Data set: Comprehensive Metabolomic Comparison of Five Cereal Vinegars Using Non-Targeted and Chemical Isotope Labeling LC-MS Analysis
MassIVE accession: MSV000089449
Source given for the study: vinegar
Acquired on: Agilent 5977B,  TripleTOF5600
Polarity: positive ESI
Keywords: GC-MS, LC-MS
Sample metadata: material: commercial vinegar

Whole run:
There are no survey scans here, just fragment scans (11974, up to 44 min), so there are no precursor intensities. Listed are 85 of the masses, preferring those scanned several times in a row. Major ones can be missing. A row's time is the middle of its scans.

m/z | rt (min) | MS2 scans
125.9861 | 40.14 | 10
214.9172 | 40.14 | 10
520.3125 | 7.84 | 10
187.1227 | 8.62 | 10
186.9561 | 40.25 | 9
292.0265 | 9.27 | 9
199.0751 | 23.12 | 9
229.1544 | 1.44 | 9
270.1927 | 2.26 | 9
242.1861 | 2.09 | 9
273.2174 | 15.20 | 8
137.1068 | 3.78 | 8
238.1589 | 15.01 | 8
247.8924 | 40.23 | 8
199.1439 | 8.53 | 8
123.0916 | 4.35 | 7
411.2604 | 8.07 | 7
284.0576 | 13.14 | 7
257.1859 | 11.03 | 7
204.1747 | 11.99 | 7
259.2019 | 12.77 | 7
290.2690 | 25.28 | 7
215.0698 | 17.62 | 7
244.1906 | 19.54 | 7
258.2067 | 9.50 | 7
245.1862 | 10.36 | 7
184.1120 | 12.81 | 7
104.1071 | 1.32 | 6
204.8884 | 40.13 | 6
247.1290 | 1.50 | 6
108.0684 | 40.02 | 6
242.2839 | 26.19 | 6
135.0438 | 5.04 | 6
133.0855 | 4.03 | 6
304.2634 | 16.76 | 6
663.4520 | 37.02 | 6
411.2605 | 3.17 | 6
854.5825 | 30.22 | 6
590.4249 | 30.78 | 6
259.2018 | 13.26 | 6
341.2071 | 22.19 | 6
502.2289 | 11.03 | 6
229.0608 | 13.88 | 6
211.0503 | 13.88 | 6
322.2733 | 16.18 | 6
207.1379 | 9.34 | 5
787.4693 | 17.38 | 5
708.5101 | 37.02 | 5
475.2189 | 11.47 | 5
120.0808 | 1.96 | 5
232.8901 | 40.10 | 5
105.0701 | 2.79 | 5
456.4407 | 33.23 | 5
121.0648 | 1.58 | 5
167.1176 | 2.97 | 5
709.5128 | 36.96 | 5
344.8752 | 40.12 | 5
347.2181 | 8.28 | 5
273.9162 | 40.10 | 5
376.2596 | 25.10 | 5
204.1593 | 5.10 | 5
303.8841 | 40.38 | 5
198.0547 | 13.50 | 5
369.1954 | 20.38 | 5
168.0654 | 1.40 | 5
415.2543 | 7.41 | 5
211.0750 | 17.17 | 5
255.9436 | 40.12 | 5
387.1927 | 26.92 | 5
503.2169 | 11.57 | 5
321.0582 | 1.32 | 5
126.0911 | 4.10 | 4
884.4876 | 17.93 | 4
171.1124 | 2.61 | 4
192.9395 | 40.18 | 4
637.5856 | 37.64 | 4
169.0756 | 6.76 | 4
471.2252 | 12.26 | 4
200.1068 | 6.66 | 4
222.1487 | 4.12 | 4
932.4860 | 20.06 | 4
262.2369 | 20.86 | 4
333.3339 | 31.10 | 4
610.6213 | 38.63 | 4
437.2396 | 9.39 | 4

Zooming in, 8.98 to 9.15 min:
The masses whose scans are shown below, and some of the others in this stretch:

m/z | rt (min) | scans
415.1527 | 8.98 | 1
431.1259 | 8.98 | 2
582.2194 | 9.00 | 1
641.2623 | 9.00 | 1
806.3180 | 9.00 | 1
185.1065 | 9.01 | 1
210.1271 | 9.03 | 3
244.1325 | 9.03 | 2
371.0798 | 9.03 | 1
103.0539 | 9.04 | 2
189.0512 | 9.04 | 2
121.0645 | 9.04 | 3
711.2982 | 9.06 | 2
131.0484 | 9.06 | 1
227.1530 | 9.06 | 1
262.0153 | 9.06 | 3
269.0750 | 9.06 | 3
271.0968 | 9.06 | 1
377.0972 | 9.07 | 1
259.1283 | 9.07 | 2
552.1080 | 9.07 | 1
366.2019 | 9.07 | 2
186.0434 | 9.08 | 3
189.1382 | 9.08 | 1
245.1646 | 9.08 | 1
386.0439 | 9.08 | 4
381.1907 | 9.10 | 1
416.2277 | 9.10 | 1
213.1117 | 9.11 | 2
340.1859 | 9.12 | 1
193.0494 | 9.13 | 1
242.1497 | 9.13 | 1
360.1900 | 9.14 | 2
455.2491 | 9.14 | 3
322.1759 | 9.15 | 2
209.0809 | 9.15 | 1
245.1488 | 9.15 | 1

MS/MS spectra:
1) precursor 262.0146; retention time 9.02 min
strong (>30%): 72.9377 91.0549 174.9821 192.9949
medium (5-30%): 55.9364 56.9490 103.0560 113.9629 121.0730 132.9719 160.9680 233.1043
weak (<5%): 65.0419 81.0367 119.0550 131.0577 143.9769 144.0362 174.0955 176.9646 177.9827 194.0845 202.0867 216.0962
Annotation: Reads as metal adduct ion. Confidence 0.57.

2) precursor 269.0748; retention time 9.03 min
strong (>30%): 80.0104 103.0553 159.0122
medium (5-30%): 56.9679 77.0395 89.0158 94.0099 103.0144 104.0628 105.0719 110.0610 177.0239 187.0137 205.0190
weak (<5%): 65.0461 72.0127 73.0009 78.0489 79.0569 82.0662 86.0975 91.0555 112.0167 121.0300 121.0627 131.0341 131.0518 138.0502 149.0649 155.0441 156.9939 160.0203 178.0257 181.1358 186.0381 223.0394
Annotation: Low-mass fragments fit 110.0610 C6H8NO+, 103.0553 C8H7+, 77.0395 C6H5+. Formula: undetermined. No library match.

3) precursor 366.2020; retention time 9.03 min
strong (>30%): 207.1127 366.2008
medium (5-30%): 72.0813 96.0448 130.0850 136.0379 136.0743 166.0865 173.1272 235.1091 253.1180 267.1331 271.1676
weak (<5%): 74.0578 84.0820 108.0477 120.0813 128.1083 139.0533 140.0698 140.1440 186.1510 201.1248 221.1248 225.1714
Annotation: C18H28N3O5+; most likely C18H27N3O5 as [M+H]+. No structure assigned. Confidence 0.77.
Possible structures for C18H27N3O5 [M+H]+ (probability):
- CCC(C)C(NC(=O)C(Cc1ccc(O)cc1)NC(=O)CCN)C(=O)O (0.18)
- Ala-Tyr-Ile, CCC(C)C(NC(=O)C(Cc1ccc(O)cc1)NC(=O)C(C)N)C(=O)O (0.11)
- Ser-Phe-Ile, CCC(C)C(NC(=O)C(Cc1ccccc1)NC(=O)C(N)CO)C(=O)O (0.06)
- Tyr-Ala-Leu, CC(C)CC(NC(=O)C(C)NC(=O)C(N)Cc1ccc(O)cc1)C(=O)O (0.05)
- Ala-Tyr-Leu, CC(C)CC(NC(=O)C(Cc1ccc(O)cc1)NC(=O)C(C)N)C(=O)O (0.04)
- none of these (0.56)

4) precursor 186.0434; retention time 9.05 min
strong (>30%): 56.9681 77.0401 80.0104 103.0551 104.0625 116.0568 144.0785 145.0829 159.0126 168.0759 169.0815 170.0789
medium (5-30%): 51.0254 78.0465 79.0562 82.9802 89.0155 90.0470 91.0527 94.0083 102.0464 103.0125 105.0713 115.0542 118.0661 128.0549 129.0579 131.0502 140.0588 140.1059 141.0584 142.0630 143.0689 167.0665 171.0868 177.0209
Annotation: Formula: undetermined. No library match.

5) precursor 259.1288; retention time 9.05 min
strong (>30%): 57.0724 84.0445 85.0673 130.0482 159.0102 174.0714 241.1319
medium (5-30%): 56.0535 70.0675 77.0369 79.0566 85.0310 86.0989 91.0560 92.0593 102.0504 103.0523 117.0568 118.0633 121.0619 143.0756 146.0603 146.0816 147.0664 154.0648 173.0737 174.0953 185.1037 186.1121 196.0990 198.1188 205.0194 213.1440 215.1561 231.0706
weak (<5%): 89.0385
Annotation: Low-mass fragments fit 146.0816 C6H12NO3+, 84.0445 C4H6NO+. Commonly read as 84.0445 (glutamate or glutamine fragment), though other structures fit. Formula: undetermined. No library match.

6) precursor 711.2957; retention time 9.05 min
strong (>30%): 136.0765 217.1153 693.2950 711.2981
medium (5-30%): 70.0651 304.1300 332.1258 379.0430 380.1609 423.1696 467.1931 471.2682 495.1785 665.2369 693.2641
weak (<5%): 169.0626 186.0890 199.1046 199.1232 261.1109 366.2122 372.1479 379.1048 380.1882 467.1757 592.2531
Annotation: Low-mass fragments fit 136.0765 C8H10NO+, 70.0651 C4H8N+. Commonly read as 136.0765 (tyrosine immonium), though other structures fit. Formula: undetermined. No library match.

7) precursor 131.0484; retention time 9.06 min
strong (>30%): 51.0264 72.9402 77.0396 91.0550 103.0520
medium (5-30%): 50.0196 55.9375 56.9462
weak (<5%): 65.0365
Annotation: Best ion formula, uncertain: C9H7O+. The call may need more than this one scan.

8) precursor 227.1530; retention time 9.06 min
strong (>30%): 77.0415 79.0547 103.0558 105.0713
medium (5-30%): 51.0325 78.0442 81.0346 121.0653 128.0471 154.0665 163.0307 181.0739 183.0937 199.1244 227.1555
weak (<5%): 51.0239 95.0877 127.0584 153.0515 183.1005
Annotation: Best ion formula, uncertain: C15H19N2+. The call may need more than this one scan. Some main peaks are unassigned, so the spectrum may be mixed.

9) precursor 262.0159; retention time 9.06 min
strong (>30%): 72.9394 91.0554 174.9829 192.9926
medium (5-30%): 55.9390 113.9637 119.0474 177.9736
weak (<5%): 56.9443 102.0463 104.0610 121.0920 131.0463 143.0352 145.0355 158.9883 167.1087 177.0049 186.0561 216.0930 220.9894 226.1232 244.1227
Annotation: Reads as metal adduct ion. Confidence 0.57.

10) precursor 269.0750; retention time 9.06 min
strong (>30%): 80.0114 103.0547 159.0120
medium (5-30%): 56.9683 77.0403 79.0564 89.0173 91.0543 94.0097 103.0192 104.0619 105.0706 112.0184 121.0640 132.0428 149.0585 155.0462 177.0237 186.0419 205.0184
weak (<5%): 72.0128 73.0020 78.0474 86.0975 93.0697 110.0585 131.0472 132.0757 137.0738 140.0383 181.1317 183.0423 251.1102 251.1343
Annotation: Low-mass fragments fit 105.0706 C8H9+, 103.0547 C8H7+, 91.0543 C7H7+. Formula: undetermined. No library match.

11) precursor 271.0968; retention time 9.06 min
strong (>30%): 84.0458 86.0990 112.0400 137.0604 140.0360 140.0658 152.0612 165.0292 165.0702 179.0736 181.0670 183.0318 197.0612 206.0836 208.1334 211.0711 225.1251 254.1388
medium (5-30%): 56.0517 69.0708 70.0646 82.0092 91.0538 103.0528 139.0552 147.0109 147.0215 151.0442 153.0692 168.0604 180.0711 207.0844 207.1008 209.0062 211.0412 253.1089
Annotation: Precursor loses C5H8O4 to 139.0552. Low-mass fragments fit 112.0400 C5H6NO2+, 91.0538 C7H7+, 70.0646 C4H8N+, 69.0708 C5H9+. Commonly read as 91.0538 (benzyl or tropylium), 70.0646 (proline immonium), though other structures fit. Formula: undetermined. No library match.

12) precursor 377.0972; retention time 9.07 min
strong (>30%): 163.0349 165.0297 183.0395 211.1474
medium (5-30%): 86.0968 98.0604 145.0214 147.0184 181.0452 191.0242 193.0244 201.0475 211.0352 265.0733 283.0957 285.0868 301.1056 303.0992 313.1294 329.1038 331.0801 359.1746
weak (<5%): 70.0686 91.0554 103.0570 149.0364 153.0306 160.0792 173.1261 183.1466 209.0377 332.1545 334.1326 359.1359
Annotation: Precursor loses C2H2O3 to 303.0992. Low-mass fragments fit 86.0968 C5H12N+. Tentative formulas, best first: C17H17N2O8+, score 0.45. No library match.

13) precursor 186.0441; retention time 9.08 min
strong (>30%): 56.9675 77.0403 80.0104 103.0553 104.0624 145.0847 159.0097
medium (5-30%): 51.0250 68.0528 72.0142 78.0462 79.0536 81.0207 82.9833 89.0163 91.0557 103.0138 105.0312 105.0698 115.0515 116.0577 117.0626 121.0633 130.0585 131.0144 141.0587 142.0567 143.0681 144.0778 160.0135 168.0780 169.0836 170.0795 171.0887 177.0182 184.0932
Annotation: Formula: undetermined. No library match.

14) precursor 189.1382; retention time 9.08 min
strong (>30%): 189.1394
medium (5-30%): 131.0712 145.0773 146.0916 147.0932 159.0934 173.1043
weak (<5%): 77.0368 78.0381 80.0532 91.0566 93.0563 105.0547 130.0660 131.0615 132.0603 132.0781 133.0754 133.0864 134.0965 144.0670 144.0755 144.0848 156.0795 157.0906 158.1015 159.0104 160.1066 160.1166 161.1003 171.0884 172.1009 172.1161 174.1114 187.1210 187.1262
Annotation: Precursor loses C4H8 to 133.0754. Best ion formula, uncertain: C12H17N2+.

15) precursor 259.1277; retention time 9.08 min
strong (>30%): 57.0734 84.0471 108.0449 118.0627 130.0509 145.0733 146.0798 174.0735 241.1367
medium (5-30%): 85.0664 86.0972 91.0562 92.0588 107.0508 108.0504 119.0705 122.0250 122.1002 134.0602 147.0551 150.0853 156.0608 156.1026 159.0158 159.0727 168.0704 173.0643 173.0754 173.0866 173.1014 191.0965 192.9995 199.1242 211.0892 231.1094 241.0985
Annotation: Low-mass fragments fit 156.1026 C8H14NO2+, 119.0705 C5H11O3+, 86.0972 C5H12N+. Formula: undetermined. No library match.

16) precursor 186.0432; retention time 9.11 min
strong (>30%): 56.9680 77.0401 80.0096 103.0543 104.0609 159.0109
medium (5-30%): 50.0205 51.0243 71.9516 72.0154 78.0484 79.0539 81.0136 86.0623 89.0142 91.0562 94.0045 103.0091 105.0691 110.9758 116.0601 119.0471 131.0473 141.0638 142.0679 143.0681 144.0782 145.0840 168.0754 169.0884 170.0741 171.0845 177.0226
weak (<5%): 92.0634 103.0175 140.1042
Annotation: Low-mass fragments fit 79.0539 C6H7+. Formula: undetermined. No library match.

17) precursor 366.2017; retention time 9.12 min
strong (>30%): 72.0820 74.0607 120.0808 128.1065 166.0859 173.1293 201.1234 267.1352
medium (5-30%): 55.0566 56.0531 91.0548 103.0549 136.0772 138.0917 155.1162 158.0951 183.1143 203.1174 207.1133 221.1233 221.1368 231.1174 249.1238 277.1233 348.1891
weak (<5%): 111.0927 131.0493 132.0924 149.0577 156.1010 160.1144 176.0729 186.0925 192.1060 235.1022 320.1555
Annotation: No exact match. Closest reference: Glu-Val-Phe, CC(C)C(NC(=O)C(N)CCC(=O)O)C(=O)NC(Cc1ccccc1)C(=O)O ([M+H]+ 394.1973), shifted by -27.9949 (-CO). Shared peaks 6, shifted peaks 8. So [M+H]+ of C18H27N3O5. The scaffold is a hypothesis.

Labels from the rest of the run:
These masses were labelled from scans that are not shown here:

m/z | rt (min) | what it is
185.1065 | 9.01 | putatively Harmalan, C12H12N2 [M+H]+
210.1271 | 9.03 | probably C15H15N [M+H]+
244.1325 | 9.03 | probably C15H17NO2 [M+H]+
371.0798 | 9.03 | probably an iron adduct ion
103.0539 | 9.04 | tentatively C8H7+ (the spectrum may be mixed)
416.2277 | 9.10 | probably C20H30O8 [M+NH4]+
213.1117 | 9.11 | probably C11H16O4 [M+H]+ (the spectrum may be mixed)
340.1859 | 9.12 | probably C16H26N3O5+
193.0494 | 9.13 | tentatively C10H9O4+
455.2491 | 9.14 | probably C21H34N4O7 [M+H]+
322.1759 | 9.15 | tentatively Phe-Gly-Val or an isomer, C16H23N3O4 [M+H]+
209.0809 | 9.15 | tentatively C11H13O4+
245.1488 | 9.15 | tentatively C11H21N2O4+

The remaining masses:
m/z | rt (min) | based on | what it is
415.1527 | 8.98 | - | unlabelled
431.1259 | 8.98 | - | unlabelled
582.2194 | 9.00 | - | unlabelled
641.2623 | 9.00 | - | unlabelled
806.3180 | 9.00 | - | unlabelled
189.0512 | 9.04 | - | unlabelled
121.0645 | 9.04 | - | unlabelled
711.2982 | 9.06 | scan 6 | unlabelled
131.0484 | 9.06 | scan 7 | tentatively C9H7O+
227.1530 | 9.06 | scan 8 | tentatively C15H19N2+ (the spectrum may be mixed)
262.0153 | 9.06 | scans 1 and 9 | probably a metal adduct ion
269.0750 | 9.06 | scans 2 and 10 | unlabelled
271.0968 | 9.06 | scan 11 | unlabelled
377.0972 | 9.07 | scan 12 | unlabelled
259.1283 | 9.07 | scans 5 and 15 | unlabelled
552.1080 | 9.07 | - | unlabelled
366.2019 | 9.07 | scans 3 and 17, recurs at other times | probably C18H27N3O5 [M+H]+ (perhaps background, or a peak's tail)
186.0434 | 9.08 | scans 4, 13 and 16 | unlabelled
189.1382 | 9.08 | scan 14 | tentatively C12H17N2+
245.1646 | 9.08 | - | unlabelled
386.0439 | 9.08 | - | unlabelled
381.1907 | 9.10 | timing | probably [M+H-H2O]+ of the molecule that gives 416.2277 (C20H30O8)
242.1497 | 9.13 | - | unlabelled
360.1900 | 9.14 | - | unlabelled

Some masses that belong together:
- At 9.10 min, 2 masses probably come from one molecule, C20H30O8: 416.2277 [M+NH4]+ and 381.1907 [M+H-H2O]+.